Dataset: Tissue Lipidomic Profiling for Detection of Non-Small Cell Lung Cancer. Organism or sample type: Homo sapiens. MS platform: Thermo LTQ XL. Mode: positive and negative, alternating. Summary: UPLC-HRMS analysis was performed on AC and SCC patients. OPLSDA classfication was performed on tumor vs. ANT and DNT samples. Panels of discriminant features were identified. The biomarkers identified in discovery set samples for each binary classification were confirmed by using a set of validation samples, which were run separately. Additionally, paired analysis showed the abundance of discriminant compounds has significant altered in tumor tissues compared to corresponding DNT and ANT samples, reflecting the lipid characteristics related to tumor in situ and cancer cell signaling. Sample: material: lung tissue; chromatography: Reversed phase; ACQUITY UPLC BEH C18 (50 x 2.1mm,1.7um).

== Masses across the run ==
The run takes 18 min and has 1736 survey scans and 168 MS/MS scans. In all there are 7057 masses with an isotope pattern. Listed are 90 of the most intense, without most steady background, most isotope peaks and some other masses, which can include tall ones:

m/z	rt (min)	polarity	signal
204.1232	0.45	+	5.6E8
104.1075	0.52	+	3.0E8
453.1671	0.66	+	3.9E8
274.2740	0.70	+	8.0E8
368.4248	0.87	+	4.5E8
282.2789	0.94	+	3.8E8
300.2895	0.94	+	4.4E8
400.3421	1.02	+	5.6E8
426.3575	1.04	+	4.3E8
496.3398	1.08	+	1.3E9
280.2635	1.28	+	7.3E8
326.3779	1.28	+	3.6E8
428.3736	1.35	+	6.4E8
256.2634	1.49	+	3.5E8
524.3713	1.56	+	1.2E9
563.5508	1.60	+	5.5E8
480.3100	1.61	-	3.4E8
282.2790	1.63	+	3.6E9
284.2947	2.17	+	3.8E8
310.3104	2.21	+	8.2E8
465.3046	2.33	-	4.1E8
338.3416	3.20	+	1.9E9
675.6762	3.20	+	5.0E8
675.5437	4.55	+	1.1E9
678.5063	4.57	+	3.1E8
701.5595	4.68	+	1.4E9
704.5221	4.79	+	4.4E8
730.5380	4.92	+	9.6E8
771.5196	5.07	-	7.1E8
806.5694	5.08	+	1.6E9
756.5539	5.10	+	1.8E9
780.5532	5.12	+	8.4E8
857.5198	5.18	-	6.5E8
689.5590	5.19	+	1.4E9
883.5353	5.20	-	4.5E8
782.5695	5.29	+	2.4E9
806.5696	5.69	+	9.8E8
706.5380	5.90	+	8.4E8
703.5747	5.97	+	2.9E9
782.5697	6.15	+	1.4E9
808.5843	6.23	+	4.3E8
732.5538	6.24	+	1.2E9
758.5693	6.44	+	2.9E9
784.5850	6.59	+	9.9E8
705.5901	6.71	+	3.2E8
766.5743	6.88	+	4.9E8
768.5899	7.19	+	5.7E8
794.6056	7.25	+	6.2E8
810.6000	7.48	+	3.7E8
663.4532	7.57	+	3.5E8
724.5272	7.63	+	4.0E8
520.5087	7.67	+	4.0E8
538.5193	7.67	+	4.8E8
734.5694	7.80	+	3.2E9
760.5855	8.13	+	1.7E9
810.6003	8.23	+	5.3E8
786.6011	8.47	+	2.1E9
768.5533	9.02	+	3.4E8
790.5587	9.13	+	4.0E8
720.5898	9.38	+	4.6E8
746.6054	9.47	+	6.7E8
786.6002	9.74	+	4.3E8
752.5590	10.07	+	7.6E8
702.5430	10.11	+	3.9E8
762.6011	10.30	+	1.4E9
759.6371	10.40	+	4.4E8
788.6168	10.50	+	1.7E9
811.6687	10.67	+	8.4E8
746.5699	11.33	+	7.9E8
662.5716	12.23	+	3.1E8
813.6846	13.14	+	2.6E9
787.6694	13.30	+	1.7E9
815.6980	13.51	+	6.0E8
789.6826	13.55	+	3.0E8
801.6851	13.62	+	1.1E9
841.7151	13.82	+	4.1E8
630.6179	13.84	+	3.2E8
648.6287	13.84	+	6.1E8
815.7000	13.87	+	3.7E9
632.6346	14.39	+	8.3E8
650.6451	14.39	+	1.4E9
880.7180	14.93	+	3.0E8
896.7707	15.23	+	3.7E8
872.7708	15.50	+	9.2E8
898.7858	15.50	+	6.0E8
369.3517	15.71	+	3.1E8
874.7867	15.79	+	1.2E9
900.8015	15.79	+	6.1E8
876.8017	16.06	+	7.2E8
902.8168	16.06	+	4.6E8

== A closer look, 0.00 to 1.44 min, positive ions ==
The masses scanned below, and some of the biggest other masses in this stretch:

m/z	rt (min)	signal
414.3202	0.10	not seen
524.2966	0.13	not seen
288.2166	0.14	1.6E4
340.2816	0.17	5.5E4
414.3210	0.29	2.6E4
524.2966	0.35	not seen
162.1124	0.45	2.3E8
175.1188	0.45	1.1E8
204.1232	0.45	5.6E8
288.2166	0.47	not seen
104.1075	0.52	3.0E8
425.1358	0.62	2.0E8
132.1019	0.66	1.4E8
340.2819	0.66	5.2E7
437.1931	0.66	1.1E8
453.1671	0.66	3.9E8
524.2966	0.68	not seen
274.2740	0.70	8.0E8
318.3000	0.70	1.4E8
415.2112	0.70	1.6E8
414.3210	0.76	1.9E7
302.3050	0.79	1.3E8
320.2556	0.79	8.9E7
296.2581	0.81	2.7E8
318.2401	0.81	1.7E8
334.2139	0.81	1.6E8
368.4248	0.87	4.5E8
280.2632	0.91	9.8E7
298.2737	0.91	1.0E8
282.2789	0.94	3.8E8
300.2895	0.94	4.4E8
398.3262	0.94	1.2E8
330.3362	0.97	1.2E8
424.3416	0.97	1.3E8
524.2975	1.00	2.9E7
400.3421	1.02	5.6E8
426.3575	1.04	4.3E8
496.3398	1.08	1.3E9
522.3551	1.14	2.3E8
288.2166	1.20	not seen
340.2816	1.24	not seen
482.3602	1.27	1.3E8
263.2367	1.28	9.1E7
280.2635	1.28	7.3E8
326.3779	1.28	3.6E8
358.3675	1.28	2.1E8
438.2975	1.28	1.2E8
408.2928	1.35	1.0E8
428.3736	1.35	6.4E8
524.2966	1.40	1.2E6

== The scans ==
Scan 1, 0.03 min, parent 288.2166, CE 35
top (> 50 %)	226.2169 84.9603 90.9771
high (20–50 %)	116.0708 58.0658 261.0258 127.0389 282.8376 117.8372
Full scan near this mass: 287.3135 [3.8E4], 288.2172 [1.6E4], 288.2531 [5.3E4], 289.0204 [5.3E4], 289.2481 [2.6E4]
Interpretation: Ion formula probably C15H30NO4+. Confidence 0.70. The spectrum may be mixed.
Peaks: 226.2169 = C14H28NO+ loss of CH2O3 | 127.0389 = C6H7O3+ | 116.0708 = C5H10NO2+ | 58.0658 = C3H8N+

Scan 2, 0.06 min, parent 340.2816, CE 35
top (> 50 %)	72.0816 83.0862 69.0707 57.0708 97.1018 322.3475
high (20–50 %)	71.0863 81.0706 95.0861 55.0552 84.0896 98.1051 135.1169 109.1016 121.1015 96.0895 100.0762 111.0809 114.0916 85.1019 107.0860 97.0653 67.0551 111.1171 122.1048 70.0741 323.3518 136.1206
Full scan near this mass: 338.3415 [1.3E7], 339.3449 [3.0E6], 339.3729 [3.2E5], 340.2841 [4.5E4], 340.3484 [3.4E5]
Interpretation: By mass alone: 135.1169 C10H15+, 121.1015 C9H13+, 114.0916 C6H12NO+, 111.1171 C8H15+, 111.0809 C7H11O+, 109.1016 C8H13+, 107.0860 C8H11+, 100.0762 C5H10NO+, 97.1018 C7H13+, 97.0653 C6H9O+, 95.0861 C7H11+. No confident formula. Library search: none. The spectrum may be mixed.

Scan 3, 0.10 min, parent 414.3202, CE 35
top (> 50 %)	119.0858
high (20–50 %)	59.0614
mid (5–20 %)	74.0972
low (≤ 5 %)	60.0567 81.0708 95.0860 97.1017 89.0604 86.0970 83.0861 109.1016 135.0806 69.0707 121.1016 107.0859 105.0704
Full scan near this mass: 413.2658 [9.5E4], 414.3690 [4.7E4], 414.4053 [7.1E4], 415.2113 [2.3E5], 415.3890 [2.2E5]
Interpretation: Ion formula probably C23H44NO5+. Confidence 0.51.
Peaks: 119.0858 = C9H11+ | 74.0972 = C4H12N+

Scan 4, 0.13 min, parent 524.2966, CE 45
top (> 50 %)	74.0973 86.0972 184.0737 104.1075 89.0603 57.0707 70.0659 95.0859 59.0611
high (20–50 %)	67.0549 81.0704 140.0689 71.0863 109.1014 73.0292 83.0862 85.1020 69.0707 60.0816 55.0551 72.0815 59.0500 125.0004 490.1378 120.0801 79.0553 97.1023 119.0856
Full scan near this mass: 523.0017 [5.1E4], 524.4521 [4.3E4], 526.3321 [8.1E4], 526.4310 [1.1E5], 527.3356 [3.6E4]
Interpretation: By mass alone: 120.0801 C8H10N+, 119.0856 C9H11+, 109.1014 C8H13+, 104.1075 C5H14NO+, 95.0859 C7H11+, 89.0603 C4H9O2+, 81.0704 C6H9+. Possible markers: 120.0801 (phenylalanine immonium), 104.1075 (choline), 89.0603 (polyethylene glycol unit). No confident formula. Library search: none.

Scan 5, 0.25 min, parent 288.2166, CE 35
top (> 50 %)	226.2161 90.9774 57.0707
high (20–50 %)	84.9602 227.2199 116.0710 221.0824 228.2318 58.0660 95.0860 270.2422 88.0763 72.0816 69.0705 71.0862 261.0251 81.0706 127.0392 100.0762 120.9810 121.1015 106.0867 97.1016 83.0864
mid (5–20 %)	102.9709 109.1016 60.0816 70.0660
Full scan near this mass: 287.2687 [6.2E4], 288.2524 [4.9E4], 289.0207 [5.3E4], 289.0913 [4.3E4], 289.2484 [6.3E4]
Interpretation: Ion formula probably C15H30NO4+. Confidence 0.89.
Peaks: 226.2161 = C14H28NO+ loss of CH2O3 | 127.0392 = C6H7O3+ | 121.1015 = C9H13+ | 116.0710 = C5H10NO2+ | 109.1016 = C8H13+ | 106.0867 = C4H12NO2+ | 100.0762 = C5H10NO+ | 97.1016 = C7H13+ | 95.0860 = C7H11+ | 88.0763 = C4H10NO+ | 83.0864 = C6H11+ | 81.0706 = C6H9+ | 72.0816 = C4H10N+ | 71.0862 = C5H11+ | 70.0660 = C4H8N+ | 69.0705 = C5H9+ | 60.0816 = C3H10N+ | 58.0660 = C3H8N+ | 57.0707 = C4H9+

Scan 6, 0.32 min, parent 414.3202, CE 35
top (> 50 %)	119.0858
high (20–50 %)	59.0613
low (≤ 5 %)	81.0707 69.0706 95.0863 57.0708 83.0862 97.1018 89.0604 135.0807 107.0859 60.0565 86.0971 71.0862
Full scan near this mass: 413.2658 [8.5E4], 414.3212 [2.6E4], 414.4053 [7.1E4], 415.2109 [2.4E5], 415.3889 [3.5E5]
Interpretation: Ion formula probably C23H44NO5+. Confidence 0.51. The spectrum may be mixed.
Peaks: 119.0858 = C9H11+

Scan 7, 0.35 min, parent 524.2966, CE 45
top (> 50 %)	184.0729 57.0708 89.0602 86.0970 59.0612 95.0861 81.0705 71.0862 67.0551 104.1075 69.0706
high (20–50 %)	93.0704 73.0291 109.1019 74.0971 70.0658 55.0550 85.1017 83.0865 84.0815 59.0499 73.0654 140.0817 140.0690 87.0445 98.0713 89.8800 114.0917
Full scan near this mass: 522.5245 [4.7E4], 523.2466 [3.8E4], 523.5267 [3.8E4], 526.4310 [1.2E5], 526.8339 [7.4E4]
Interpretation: By mass alone: 140.0817 C6H10N3O+, 114.0917 C6H12NO+, 104.1075 C5H14NO+, 98.0713 C4H8N3+, 95.0861 C7H11+, 93.0704 C7H9+, 89.0602 C4H9O2+, 87.0445 C4H7O2+, 86.0970 C5H12N+, 85.1017 C6H13+, 74.0971 C4H12N+, 73.0654 C4H9O+, 70.0658 C4H8N+. Possible markers: 104.1075 (choline), 89.0602 (polyethylene glycol unit), 70.0658 (proline immonium). No confident formula. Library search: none.

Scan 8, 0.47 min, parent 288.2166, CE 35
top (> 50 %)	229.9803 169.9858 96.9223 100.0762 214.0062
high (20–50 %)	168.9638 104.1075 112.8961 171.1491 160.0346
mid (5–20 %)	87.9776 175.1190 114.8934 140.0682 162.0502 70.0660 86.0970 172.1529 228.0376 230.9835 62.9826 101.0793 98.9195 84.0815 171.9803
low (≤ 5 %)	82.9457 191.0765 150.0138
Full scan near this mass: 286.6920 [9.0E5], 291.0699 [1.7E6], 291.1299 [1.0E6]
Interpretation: Ion formula probably C15H30NO4+. Some main peaks are unassigned, so the spectrum may be mixed.

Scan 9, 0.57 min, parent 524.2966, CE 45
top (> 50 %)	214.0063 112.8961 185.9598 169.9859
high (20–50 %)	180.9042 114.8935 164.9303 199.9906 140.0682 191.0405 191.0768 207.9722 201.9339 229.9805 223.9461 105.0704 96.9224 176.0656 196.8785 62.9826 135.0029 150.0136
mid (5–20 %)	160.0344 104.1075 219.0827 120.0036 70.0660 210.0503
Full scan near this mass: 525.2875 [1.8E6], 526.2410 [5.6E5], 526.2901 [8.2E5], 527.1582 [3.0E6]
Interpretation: By mass alone: 105.0704 C8H9+, 104.1075 C5H14NO+. Possible markers: 104.1075 (choline). No confident formula. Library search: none.

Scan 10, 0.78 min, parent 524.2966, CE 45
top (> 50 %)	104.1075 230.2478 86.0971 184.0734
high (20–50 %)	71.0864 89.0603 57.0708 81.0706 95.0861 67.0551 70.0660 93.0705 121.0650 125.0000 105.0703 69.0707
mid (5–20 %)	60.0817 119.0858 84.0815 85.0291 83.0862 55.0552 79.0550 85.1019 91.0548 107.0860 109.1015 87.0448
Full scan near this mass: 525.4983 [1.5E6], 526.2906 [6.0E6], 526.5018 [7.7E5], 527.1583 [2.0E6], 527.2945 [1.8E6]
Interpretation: By mass alone: 121.0650 C8H9O+, 119.0858 C9H11+, 109.1015 C8H13+, 107.0860 C8H11+, 105.0703 C8H9+, 104.1075 C5H14NO+, 95.0861 C7H11+, 93.0705 C7H9+, 91.0548 C7H7+, 89.0603 C4H9O2+. Possible markers: 104.1075 (choline), 89.0603 (polyethylene glycol unit). No confident formula. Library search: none.

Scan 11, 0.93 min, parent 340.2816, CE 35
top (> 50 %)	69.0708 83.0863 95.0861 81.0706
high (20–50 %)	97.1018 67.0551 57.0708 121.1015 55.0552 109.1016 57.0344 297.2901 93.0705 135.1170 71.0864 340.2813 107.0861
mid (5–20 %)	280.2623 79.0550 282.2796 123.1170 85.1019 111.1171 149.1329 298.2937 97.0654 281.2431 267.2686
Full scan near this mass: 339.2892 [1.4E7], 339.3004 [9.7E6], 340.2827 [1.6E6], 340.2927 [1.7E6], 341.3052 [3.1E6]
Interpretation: By mass alone: 135.1170 C10H15+, 123.1170 C9H15+, 121.1015 C9H13+, 111.1171 C8H15+, 109.1016 C8H13+, 107.0861 C8H11+, 97.1018 C7H13+, 97.0654 C6H9O+, 95.0861 C7H11+, 93.0705 C7H9+. No confident formula. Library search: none. The spectrum may be mixed.

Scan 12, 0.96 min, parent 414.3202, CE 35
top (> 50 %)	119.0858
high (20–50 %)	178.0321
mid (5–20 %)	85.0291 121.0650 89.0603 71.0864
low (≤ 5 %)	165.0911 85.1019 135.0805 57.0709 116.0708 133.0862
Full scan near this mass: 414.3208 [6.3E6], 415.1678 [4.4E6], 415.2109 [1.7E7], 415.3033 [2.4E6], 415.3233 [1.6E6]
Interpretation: Ion formula probably C23H44NO5+. The call may need more than this one scan. Confidence 0.77.
Peaks: 165.0911 = C10H13O2+ | 121.0650 = C8H9O+ | 119.0858 = C9H11+ | 85.0291 = C4H5O2+ | 71.0864 = C5H11+
Ranked candidates for C23H40O5 [M+NH4]+: nonoxynol 4, CCCCCCCCCc1ccc(OCCOCCOCCOCCO)cc1: 20% | CCCCCCC(C)(C)c1ccc(OCCOCCOCCOCCO)cc1: 17% | not listed: 63%

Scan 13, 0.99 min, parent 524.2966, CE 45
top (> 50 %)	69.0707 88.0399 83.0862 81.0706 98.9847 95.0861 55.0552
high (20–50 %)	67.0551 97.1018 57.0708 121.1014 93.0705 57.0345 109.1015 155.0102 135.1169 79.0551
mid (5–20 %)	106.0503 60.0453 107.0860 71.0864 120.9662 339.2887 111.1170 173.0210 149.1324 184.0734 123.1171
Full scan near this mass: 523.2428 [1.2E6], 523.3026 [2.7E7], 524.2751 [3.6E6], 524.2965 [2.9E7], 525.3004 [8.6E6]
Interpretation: Likely the lipid LPS 18:1 (C24H46NO9P, [M+H]+). Confidence 0.89.
Peaks: 339.2887 = C21H39O3+ | 184.0734 = C5H15NO4P+ | 173.0210 = C3H10O6P+ | 155.0102 = C3H8O5P+ | 149.1324 = C11H17+ | 135.1169 = C10H15+ | 123.1171 = C9H15+ | 121.1014 = C9H13+ | 111.1170 = C8H15+ | 109.1015 = C8H13+ | 107.0860 = C8H11+ | 106.0503 = C3H8NO3+ | 98.9847 = H4O4P+ | 97.1018 = C7H13+ | 95.0861 = C7H11+ | 93.0705 = C7H9+ | 88.0399 = C3H6NO2+ | 83.0862 = C6H11+ | 81.0706 = C6H9+ | 79.0551 = C6H7+ | 71.0864 = C5H11+ | 69.0707 = C5H9+ | 67.0551 = C5H7+ | 60.0453 = C2H6NO+

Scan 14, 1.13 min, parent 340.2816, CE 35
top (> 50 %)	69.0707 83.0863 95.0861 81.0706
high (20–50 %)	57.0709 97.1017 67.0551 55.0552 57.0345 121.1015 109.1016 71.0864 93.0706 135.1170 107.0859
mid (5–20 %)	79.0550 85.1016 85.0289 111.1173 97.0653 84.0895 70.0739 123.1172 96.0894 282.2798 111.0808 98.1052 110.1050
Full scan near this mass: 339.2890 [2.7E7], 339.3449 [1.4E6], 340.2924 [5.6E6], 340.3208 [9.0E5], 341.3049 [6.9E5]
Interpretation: Ion formula probably C20H38NO3+. Confidence 0.80.
Peaks: 282.2798 = C18H36NO+ loss of C2H2O2 | 135.1170 = C10H15+ | 123.1172 = C9H15+ | 121.1015 = C9H13+ | 111.1173 = C8H15+ | 111.0808 = C7H11O+ | 109.1016 = C8H13+ | 107.0859 = C8H11+ | 97.1017 = C7H13+ | 97.0653 = C6H9O+ | 95.0861 = C7H11+ | 93.0706 = C7H9+ | 85.1016 = C6H13+ | 85.0289 = C4H5O2+ | 83.0863 = C6H11+ | 81.0706 = C6H9+ | 79.0550 = C6H7+ | 71.0864 = C5H11+ | 69.0707 = C5H9+ | 67.0551 = C5H7+

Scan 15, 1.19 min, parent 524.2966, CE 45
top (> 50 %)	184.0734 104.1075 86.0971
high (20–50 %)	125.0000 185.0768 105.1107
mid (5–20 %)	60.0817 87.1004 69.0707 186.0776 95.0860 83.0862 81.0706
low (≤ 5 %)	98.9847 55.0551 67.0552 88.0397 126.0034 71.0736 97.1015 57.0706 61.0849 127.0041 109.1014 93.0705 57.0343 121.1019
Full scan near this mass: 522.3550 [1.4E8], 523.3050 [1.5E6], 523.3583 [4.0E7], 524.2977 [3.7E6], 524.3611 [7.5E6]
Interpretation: Tentatively the lipid PC 16:1;O (C24H46NO9P, [M+H]+). Confidence 0.69. The spectrum may be mixed.
Peaks: 184.0734 = C5H15NO4P+ | 125.0000 = C2H6O4P+ | 104.1075 = C5H14NO+ | 98.9847 = H4O4P+ | 95.0860 = C7H11+ | 88.0397 = C3H6NO2+ | 86.0971 = C5H12N+ | 83.0862 = C6H11+ | 81.0706 = C6H9+ | 69.0707 = C5H9+ | 60.0817 = C3H10N+ | 55.0551 = C4H7+

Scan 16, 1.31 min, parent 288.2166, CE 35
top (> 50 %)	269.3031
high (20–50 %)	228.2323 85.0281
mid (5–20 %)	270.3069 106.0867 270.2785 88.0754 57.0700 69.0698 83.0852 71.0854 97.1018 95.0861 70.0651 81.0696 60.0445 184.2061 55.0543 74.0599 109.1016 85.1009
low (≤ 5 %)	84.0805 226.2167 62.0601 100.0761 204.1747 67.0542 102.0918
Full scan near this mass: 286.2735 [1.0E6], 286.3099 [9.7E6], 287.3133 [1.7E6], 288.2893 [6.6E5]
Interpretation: By mass alone: 109.1016 C8H13+, 106.0867 C4H12NO2+, 97.1018 C7H13+, 95.0861 C7H11+, 88.0754 C4H10NO+, 85.1009 C6H13+, 85.0281 C4H5O2+, 83.0852 C6H11+, 81.0696 C6H9+, 74.0599 C3H8NO+, 71.0854 C5H11+, 70.0651 C4H8N+, 69.0698 C5H9+, 60.0445 C2H6NO+, 57.0700 C4H9+, 55.0543 C4H7+. No confident formula. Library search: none.

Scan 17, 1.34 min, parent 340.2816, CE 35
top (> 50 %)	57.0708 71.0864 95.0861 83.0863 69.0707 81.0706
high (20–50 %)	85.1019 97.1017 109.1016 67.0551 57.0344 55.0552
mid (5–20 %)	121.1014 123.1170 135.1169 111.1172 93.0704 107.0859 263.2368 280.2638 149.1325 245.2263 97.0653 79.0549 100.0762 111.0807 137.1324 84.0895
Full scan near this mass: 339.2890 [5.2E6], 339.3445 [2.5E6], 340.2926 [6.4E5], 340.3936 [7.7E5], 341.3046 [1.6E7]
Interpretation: Ion formula probably C20H38NO3+. Confidence 0.80.
Peaks: 280.2638 = C18H34NO+ loss of C2H4O2 | 263.2368 = C18H31O+ loss of C2H7NO2 | 245.2263 = C18H29+ | 149.1325 = C11H17+ | 137.1324 = C10H17+ | 135.1169 = C10H15+ | 123.1170 = C9H15+ | 121.1014 = C9H13+ | 111.1172 = C8H15+ | 111.0807 = C7H11O+ | 109.1016 = C8H13+ | 107.0859 = C8H11+ | 100.0762 = C5H10NO+ | 97.1017 = C7H13+ | 97.0653 = C6H9O+ | 95.0861 = C7H11+ | 93.0704 = C7H9+ | 85.1019 = C6H13+ | 83.0863 = C6H11+ | 81.0706 = C6H9+ | 79.0549 = C6H7+ | 71.0864 = C5H11+ | 69.0707 = C5H9+ | 67.0551 = C5H7+

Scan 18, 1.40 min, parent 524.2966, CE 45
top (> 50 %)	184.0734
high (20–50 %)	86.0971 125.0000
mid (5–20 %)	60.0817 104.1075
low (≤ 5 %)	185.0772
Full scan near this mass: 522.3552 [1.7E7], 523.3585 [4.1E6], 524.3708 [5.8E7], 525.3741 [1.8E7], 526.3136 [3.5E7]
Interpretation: Tentatively the lipid PC 16:1;O (C24H46NO9P, [M+H]+). Confidence 0.68. The spectrum may be mixed.
Peaks: 184.0734 = C5H15NO4P+ | 125.0000 = C2H6O4P+ | 104.1075 = C5H14NO+ | 86.0971 = C5H12N+ | 60.0817 = C3H10N+

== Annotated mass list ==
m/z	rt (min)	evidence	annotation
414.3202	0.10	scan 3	tentatively C23H44NO5+ (not in the survey scan, so doubtful)
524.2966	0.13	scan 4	unknown
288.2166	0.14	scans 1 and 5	tentatively C15H30NO4+ (the spectrum may be mixed)
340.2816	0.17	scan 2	unknown
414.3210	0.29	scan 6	tentatively C23H44NO5+ (the spectrum may be mixed)
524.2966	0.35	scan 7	unknown
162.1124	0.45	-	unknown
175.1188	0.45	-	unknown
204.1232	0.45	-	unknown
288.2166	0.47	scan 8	tentatively C15H30NO4+ (the spectrum may be mixed) (not in the survey scan, so doubtful)
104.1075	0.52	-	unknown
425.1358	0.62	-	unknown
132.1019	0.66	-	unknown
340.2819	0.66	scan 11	unknown
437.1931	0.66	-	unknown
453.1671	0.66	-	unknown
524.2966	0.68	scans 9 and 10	unknown
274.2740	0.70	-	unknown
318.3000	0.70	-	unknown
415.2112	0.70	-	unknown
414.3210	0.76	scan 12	tentatively C23H44NO5+, in a PEG-type series, so probably a contaminant
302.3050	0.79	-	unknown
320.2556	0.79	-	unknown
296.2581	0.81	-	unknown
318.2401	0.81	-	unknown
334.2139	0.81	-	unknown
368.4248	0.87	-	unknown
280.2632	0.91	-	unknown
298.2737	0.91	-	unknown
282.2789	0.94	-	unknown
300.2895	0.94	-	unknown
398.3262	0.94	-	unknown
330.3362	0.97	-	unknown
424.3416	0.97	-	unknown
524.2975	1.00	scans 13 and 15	likely LPS 18:1, C24H46NO9P [M+H]+
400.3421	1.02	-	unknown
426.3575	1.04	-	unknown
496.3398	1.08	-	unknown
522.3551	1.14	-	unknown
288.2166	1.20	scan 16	unknown
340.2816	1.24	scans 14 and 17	tentatively C20H38NO3+ (not in the survey scan, so doubtful)
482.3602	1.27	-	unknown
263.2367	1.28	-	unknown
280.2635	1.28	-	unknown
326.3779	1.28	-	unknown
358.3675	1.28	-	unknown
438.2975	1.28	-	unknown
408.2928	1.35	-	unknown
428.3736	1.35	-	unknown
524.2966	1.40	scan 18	tentatively PC 16:1;O, C24H46NO9P [M+H]+ (the spectrum may be mixed)